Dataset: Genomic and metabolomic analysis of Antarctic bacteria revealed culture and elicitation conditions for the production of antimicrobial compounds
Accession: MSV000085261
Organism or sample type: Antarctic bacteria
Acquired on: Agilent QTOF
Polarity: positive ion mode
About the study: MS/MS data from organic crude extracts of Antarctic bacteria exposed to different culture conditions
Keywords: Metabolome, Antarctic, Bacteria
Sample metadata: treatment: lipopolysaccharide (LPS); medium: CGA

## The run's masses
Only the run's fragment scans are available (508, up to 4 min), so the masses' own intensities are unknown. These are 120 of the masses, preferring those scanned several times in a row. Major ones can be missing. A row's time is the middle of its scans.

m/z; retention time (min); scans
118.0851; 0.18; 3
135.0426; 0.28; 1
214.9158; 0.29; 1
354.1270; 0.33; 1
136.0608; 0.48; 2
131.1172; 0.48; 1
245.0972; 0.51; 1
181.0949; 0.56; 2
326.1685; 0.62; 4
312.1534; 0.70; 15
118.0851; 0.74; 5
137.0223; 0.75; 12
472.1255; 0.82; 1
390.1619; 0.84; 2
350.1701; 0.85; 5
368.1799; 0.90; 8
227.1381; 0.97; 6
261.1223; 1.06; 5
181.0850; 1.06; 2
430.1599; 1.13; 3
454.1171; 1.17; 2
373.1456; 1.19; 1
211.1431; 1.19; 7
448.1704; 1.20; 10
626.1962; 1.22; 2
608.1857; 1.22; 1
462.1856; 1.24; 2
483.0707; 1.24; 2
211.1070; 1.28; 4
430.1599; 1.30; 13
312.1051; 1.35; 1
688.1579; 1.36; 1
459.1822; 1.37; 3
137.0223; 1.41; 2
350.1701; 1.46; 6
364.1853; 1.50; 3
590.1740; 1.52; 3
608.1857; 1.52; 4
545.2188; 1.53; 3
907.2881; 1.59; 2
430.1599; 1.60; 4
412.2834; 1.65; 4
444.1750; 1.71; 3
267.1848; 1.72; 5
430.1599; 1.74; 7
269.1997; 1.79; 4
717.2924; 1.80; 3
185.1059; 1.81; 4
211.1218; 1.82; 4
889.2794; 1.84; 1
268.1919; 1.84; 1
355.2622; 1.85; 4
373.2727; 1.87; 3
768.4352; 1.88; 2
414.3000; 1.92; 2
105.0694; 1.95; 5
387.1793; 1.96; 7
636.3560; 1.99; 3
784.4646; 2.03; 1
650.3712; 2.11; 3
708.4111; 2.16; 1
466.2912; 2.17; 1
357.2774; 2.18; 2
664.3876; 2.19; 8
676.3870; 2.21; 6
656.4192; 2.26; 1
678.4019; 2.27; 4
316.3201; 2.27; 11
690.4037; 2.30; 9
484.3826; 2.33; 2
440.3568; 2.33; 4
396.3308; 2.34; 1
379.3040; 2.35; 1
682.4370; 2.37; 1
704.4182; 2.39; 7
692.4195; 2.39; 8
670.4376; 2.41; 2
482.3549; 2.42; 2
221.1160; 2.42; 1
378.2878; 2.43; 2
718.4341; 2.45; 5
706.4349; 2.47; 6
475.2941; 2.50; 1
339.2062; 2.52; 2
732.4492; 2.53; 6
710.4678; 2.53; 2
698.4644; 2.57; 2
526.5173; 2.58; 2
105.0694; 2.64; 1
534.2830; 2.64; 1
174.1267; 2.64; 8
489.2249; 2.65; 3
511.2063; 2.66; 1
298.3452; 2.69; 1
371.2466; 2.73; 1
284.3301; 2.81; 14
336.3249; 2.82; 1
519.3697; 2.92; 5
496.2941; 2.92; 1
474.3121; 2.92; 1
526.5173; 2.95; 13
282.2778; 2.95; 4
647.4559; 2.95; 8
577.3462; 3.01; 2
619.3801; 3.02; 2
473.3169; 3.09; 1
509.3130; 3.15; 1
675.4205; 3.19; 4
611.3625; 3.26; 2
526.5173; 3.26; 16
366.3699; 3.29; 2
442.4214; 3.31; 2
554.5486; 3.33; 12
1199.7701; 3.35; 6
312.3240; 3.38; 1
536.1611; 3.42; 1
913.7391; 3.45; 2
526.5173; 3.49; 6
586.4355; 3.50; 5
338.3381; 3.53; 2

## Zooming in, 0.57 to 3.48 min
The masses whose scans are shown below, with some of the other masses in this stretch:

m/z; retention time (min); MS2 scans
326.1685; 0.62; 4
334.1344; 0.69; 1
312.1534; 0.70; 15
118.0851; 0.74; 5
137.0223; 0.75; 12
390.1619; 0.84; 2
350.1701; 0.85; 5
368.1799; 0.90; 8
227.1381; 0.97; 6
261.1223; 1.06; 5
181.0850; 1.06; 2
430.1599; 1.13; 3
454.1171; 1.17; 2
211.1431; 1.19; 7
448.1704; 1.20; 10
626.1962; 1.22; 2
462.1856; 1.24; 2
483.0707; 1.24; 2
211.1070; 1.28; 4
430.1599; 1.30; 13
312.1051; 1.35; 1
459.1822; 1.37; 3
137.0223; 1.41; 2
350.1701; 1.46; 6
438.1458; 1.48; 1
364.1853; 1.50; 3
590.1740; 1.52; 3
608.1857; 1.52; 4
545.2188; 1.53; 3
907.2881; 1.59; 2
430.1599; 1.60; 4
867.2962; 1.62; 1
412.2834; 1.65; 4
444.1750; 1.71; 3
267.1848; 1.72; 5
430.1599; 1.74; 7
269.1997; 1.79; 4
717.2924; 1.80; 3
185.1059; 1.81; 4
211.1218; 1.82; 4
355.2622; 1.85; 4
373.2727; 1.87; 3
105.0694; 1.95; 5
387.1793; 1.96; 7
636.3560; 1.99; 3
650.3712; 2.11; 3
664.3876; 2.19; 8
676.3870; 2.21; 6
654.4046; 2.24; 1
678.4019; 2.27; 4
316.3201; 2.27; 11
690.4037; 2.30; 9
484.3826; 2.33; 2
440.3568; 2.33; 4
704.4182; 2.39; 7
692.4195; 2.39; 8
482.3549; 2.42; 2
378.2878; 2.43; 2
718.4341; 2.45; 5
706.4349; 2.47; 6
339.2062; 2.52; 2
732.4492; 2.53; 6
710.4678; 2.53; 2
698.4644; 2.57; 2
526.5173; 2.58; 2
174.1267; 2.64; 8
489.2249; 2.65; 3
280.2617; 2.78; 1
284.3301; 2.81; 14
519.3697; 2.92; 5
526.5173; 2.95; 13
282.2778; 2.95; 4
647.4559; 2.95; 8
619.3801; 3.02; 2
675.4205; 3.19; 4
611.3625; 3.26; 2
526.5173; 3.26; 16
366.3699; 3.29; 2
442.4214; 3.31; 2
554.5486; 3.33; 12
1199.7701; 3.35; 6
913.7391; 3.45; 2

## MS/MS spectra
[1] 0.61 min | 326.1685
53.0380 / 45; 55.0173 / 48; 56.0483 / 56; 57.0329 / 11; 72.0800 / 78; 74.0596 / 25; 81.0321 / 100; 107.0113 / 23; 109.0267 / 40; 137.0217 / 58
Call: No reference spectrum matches. No confident formula. Small ions: 74.0596 C3H8NO+, 72.0800 C4H10N+, 57.0329 C3H5O+, 56.0483 C3H6N+, 55.0173 C3H3O+.

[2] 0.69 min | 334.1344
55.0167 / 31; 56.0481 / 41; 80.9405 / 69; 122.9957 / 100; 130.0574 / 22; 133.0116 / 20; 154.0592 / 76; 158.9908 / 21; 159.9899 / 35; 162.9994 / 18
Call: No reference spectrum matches. No confident formula. Small ions: 56.0481 C3H6N+, 55.0167 C3H3O+.

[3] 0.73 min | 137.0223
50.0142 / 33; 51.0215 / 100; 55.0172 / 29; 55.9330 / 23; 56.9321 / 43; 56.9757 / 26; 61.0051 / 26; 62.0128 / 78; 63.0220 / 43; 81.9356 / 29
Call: Ion formula C7H5O3+; adduct and structure open. This scan alone may not settle the call. Much of the strong signal is not assigned to this ion.

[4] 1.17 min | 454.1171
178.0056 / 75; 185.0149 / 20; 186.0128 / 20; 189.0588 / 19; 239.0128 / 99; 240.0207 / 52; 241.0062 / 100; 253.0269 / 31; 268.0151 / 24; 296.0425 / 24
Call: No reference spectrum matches. No confident formula.

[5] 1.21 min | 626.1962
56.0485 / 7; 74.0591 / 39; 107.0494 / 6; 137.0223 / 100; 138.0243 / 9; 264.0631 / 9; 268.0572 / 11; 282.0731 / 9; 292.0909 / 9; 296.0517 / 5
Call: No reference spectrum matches. No confident formula. Small ions: 74.0591 C3H8NO+, 56.0485 C3H6N+.

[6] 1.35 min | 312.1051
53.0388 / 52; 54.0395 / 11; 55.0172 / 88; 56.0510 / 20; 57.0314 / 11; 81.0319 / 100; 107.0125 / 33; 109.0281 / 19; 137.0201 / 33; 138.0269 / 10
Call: Ion formula probably C14H18NO7+. Estimated probability 0.87.
Annotated peaks: m/z 109.0281 C6H5O2+; m/z 81.0319 C5H5O+; m/z 55.0172 C3H3O+; m/z 53.0388 C4H5+

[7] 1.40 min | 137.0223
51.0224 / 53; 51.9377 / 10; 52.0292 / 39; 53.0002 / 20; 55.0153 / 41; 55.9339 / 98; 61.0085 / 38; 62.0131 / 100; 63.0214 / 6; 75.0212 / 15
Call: Ion formula C7H5O3+; adduct and structure open. This scan alone may not settle the call. Much of the strong signal is not assigned to this ion.

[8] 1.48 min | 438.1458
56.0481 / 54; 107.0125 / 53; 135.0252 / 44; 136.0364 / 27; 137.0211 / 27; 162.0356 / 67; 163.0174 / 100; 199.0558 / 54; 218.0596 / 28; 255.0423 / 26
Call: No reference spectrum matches. Formula candidates: C23H24N3O4S+ 0.13. Small ions: 56.0481 C3H6N+.

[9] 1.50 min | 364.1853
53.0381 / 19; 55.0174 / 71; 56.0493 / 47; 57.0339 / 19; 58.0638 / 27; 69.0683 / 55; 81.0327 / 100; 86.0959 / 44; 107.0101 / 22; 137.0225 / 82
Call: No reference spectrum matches. Formula candidates: C18H26N3O5+ 0.24. Small ions: 86.0959 C5H12N+, 69.0683 C5H9+, 58.0638 C3H8N+, 57.0339 C3H5O+, 56.0493 C3H6N+, 55.0174 C3H3O+.

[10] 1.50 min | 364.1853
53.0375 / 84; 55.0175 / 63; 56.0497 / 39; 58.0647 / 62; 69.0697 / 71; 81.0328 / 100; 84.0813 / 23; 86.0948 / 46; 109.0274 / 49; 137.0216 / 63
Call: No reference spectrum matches. Formula candidates: C18H26N3O5+ 0.25. Small ions: 86.0948 C5H12N+, 84.0813 C5H10N+, 69.0697 C5H9+, 58.0647 C3H8N+, 56.0497 C3H6N+, 55.0175 C3H3O+.

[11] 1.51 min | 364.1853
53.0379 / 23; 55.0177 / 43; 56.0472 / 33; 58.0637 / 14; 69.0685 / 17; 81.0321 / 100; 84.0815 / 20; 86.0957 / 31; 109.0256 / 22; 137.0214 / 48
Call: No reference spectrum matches. Formula candidates: C18H26N3O5+ 0.12. Small ions: 86.0957 C5H12N+, 84.0815 C5H10N+, 69.0685 C5H9+, 58.0637 C3H8N+, 55.0177 C3H3O+.

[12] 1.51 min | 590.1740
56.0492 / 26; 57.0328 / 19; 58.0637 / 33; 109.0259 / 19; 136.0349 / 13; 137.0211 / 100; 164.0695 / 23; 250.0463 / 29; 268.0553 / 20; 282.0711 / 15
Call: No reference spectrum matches. No confident formula. Small ions: 58.0637 C3H8N+, 57.0328 C3H5O+, 56.0492 C3H6N+.

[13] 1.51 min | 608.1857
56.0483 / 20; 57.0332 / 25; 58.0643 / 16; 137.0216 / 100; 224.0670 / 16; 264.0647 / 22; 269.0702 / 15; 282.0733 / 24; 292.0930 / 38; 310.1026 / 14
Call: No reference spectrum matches. No confident formula. Small ions: 58.0643 C3H8N+, 57.0332 C3H5O+, 56.0483 C3H6N+.

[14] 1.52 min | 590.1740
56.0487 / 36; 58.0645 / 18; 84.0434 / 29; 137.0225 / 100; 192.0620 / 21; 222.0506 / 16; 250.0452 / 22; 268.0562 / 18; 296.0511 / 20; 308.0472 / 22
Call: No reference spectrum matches. No confident formula. Small ions: 58.0645 C3H8N+, 56.0487 C3H6N+.

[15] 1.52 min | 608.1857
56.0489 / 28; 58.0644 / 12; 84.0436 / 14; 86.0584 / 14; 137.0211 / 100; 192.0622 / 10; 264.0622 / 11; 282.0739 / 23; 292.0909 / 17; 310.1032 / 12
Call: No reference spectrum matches. No confident formula. Small ions: 86.0584 C4H8NO+, 58.0644 C3H8N+, 56.0489 C3H6N+.

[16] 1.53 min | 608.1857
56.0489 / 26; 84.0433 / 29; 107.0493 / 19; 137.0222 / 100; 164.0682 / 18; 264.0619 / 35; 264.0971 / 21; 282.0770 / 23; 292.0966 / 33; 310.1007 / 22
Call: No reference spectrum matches. No confident formula. Small ions: 56.0489 C3H6N+.

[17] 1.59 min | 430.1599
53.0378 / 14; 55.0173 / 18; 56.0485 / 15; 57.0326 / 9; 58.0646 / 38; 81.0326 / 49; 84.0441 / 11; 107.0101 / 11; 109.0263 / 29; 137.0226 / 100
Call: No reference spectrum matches. Formula candidates: C21H24N3O7+ 0.33; C22H28N3O2S2+ 0.15. Small ions: 58.0646 C3H8N+, 57.0326 C3H5O+, 56.0485 C3H6N+, 55.0173 C3H3O+.

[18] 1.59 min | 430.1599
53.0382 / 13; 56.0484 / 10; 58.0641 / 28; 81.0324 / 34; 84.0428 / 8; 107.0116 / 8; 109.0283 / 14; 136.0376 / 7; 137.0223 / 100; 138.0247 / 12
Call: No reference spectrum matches. No confident formula. Small ions: 58.0641 C3H8N+, 56.0484 C3H6N+.

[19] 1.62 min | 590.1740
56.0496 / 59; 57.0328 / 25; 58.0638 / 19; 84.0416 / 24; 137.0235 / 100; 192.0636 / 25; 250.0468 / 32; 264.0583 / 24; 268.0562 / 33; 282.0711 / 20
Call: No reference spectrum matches. No confident formula. Small ions: 58.0638 C3H8N+, 57.0328 C3H5O+, 56.0496 C3H6N+.

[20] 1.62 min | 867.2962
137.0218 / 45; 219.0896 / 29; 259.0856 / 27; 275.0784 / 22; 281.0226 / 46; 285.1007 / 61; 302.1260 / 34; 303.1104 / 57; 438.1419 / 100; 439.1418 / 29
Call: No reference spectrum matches. No confident formula.

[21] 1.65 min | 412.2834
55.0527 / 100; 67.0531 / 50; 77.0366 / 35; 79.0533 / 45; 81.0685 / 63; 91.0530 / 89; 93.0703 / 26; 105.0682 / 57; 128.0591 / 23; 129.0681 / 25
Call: Ion formula probably C26H38NO3+. Another ion of the same compound would help confirm this. Estimated probability 0.62.
Annotated peaks: m/z 129.0681 C10H9+; m/z 105.0682 C8H9+; m/z 93.0703 C7H9+; m/z 91.0530 C7H7+; m/z 81.0685 C6H9+; m/z 79.0533 C6H7+; m/z 67.0531 C5H7+; m/z 55.0527 C4H7+

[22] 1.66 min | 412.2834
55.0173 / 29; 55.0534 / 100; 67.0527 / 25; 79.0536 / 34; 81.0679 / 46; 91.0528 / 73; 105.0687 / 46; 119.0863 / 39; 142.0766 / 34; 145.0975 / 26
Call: Ion formula probably C26H38NO3+. Another ion of the same compound would help confirm this. Estimated probability 0.70.
Annotated peaks: m/z 119.0863 C9H11+; m/z 105.0687 C8H9+; m/z 91.0528 C7H7+; m/z 79.0536 C6H7+; m/z 67.0527 C5H7+; m/z 55.0534 C4H7+; m/z 55.0173 C3H3O+

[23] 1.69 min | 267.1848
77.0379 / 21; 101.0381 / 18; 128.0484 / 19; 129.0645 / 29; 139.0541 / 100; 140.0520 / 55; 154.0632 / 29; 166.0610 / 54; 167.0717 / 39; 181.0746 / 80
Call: Reads as calcium adduct ion (CaC14H29NO+). Estimated probability 0.55.

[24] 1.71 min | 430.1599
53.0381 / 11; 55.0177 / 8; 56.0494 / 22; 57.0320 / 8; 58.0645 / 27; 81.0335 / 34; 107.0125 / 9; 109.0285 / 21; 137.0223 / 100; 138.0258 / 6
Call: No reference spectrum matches. Formula candidates: C21H24N3O7+ 0.27; C22H28N3O2S2+ 0.14. Small ions: 58.0645 C3H8N+, 57.0320 C3H5O+, 56.0494 C3H6N+, 55.0177 C3H3O+.

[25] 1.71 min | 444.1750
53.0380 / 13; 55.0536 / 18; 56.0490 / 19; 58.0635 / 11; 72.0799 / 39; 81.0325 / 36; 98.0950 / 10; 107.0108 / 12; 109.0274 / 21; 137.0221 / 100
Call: Ion C22H26N3O7+, likely [M+H]+ of C22H25N3O7; structure open. Estimated probability 0.71.
Chance of each structure for C22H25N3O7 [M+H]+: Photobactin, CC1OC(c2cccc(O)c2O)=NC1C(=O)NCCCCNC(=O)c1cccc(O)c1O (0.53); other (0.47)
Annotated peaks: m/z 137.0221 C7H5O3+; m/z 109.0274 C6H5O2+; m/z 98.0950 C6H12N+; m/z 81.0325 C5H5O+; m/z 72.0799 C4H10N+; m/z 58.0635 C3H8N+; m/z 56.0490 C3H6N+; m/z 55.0536 C4H7+; m/z 53.0380 C4H5+

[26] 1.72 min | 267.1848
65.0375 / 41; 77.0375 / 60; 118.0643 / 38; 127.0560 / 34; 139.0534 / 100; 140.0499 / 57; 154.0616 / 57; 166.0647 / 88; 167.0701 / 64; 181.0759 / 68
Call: Reads as calcium adduct ion (CaC14H29NO+). Estimated probability 0.55.

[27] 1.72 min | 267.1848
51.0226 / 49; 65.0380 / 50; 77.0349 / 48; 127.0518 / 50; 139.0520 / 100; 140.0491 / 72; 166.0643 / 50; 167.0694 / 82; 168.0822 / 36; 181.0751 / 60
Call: Ion formula C18H23N2+; adduct and structure open. This scan alone may not settle the call. Much of the strong signal is not assigned to this ion.

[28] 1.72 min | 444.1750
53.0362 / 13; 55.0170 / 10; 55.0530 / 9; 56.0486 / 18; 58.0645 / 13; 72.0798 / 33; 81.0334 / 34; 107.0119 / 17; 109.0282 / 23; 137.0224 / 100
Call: Ion C22H26N3O7+, likely [M+H]+ of C22H25N3O7; structure open. Estimated probability 0.70.
Chance of each structure for C22H25N3O7 [M+H]+: Photobactin, CC1OC(c2cccc(O)c2O)=NC1C(=O)NCCCCNC(=O)c1cccc(O)c1O (0.53); other (0.47)
Annotated peaks: m/z 137.0224 C7H5O3+; m/z 109.0282 C6H5O2+; m/z 81.0334 C5H5O+; m/z 72.0798 C4H10N+; m/z 58.0645 C3H8N+; m/z 56.0486 C3H6N+; m/z 55.0530 C4H7+; m/z 55.0170 C3H3O+

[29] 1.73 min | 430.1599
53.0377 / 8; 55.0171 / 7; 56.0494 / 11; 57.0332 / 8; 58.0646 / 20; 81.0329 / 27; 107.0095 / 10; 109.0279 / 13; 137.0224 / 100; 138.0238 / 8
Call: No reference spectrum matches. No confident formula. Small ions: 58.0646 C3H8N+, 57.0332 C3H5O+, 56.0494 C3H6N+, 55.0171 C3H3O+.

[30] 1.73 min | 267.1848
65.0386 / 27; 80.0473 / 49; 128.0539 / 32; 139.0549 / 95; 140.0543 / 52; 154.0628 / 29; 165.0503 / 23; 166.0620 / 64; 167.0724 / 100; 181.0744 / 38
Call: Reads as calcium adduct ion (CaC14H29NO+). Estimated probability 0.55.

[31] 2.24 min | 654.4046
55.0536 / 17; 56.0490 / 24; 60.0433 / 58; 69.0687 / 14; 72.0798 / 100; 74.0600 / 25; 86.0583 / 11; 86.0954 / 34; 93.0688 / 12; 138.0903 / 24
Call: [M+H]+ of C32H55N5O9; a weak lead is Stephensiolide E, CCCCCCC=CCCCC(=O)NC1C(=O)NC(CO)C(=O)NC(CO)C(=O)NC(C(C)C)C(=O)NC(C(C)C)C(=O)OC1C or something close to it. This scan alone may not settle the call. Estimated probability 0.51.
Chance of each structure for C32H55N5O9 [M+H]+: Stephensiolide E, CCCCCCC=CCCCC(=O)NC1C(=O)NC(CO)C(=O)NC(CO)C(=O)NC(C(C)C)C(=O)NC(C(C)C)C(=O)OC1C (0.24); other (0.76)
Annotated peaks: m/z 138.0903 C8H12NO+; m/z 93.0688 C7H9+; m/z 86.0954 C5H12N+; m/z 74.0600 C3H8NO+; m/z 72.0798 C4H10N+; m/z 69.0687 C5H9+; m/z 60.0433 C2H6NO+; m/z 56.0490 C3H6N+; m/z 55.0536 C4H7+

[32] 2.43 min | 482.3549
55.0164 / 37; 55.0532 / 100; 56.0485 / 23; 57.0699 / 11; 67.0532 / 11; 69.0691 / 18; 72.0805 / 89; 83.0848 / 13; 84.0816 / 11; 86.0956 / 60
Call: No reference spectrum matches. Formula candidates: C24H53NO6P+ 0.09. Small ions: 86.0956 C5H12N+, 84.0816 C5H10N+, 83.0848 C6H11+, 72.0805 C4H10N+, 69.0691 C5H9+, 57.0699 C4H9+, 56.0485 C3H6N+, 55.0532 C4H7+, 55.0164 C3H3O+.

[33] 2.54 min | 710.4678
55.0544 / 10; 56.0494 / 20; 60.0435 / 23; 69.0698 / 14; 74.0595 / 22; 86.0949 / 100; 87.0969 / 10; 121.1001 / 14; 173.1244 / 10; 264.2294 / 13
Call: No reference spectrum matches. No confident formula. Small ions: 86.0949 C5H12N+, 74.0595 C3H8NO+, 69.0698 C5H9+, 60.0435 C2H6NO+, 56.0494 C3H6N+, 55.0544 C4H7+.

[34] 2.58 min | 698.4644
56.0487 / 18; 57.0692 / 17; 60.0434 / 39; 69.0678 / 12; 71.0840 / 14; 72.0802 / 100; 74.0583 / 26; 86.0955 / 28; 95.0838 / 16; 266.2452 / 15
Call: Ion formula probably C35H64N5O9+. Estimated probability 0.81.
Annotated peaks: m/z 266.2452 C17H32NO+; m/z 95.0838 C7H11+; m/z 86.0955 C5H12N+; m/z 72.0802 C4H10N+; m/z 71.0840 C5H11+; m/z 60.0434 C2H6NO+; m/z 57.0692 C4H9+; m/z 56.0487 C3H6N+

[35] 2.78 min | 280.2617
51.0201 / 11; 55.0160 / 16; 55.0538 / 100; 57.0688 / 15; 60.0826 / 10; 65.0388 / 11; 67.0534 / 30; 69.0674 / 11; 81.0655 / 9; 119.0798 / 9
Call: Ion formula C18H34NO+; adduct and structure open. This scan alone may not settle the call. Estimated probability 0.98.
Annotated peaks: m/z 67.0534 C5H7+; m/z 65.0388 C5H5+; m/z 57.0688 C4H9+; m/z 55.0538 C4H7+

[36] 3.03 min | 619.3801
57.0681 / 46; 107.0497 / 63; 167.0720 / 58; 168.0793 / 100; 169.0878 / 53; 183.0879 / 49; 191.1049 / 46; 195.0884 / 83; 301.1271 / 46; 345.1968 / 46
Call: Ion formula probably C41H51N2O3+. This scan alone may not settle the call. Estimated probability 0.78.
Annotated peaks: m/z 345.1968 C23H25N2O+; m/z 191.1049 C12H15O2+; m/z 168.0793 C12H10N+; m/z 107.0497 C7H7O+; m/z 57.0681 C4H9+

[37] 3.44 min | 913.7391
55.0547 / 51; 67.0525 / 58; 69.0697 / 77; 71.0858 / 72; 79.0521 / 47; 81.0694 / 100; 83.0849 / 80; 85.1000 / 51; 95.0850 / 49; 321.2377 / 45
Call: Ion formula probably C55H102NaO8+.
Annotated peaks: m/z 321.2377 C18H34NaO3+; m/z 95.0850 C7H11+; m/z 85.1000 C6H13+; m/z 83.0849 C6H11+; m/z 81.0694 C6H9+; m/z 71.0858 C5H11+; m/z 69.0697 C5H9+; m/z 55.0547 C4H7+

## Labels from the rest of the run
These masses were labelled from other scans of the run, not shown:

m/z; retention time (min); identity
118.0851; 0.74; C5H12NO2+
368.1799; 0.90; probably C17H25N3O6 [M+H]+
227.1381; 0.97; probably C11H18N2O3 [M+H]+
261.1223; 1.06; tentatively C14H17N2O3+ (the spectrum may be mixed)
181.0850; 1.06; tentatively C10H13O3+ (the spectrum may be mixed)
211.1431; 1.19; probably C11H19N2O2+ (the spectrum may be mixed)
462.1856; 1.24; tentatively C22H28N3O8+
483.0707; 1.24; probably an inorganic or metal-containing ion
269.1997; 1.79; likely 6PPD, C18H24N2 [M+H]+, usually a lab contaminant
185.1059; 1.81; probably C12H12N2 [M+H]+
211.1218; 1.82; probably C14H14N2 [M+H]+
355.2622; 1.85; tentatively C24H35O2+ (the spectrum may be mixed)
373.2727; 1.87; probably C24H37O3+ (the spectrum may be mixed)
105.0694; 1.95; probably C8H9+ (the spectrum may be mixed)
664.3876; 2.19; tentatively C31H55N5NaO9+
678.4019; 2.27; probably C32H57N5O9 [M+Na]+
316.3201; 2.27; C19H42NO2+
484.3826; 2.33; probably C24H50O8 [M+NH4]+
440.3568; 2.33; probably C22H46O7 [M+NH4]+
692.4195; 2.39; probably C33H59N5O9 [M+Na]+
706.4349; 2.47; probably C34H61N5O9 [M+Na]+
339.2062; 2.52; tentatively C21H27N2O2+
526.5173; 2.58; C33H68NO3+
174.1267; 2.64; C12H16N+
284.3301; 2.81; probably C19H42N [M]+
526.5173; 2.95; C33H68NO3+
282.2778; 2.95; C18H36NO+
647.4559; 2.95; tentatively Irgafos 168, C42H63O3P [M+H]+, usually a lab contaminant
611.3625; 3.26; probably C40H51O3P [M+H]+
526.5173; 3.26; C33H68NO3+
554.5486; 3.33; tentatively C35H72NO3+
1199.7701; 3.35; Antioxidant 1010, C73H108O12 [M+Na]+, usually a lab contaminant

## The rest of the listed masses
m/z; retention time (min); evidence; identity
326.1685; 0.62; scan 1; no label
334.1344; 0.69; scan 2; no label
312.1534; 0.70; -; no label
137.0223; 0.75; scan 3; probably C7H5O3+ (the spectrum may be mixed)
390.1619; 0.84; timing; probably [M+Na]+ of the molecule that gives 368.1799 (C17H25N3O6)
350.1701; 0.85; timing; probably [M+H-H2O]+ of the molecule that gives 368.1799 (C17H25N3O6)
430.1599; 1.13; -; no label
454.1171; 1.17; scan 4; no label
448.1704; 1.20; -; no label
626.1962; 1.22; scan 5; no label
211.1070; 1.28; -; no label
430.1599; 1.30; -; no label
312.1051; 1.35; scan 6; tentatively C14H18NO7+
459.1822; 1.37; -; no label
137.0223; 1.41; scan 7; probably C7H5O3+ (the spectrum may be mixed)
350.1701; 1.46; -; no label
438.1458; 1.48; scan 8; no label
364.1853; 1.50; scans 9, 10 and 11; no label
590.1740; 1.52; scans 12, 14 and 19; no label
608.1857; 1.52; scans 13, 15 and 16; no label
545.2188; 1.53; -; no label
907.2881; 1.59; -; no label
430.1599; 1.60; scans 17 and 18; no label
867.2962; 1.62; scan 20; no label
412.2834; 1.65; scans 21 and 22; tentatively C26H38NO3+
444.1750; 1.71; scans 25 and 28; probably C22H25N3O7 [M+H]+
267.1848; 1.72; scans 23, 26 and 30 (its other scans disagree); probably a calcium adduct ion
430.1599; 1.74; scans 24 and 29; no label
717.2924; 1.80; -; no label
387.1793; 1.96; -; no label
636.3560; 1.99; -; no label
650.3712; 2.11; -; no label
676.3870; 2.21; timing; probably [M+Na]+ of the molecule that gives 654.4046 (tentatively Stephensiolide E or an isomer)
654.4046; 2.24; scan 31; tentatively Stephensiolide E or an isomer, C32H55N5O9 [M+H]+
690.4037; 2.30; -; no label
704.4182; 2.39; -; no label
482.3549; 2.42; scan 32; no label
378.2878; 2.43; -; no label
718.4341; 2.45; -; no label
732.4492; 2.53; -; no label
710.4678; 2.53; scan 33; no label
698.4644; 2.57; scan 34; tentatively C35H64N5O9+
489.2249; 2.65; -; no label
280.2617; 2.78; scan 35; probably C18H34NO+
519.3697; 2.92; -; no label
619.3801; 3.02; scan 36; tentatively C41H51N2O3+
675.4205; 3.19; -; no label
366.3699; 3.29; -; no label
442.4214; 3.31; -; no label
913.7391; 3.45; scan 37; tentatively C55H102NaO8+

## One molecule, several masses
- At 0.90 min, 3 masses probably come from one molecule, C17H25N3O6: 368.1799 [M+H]+, 390.1619 [M+Na]+ and 350.1701 [M+H-H2O]+.
- At 2.24 min, 2 masses probably come from one molecule, tentatively Stephensiolide E or an isomer (C32H55N5O9): 654.4046 [M+H]+ and 676.3870 [M+Na]+.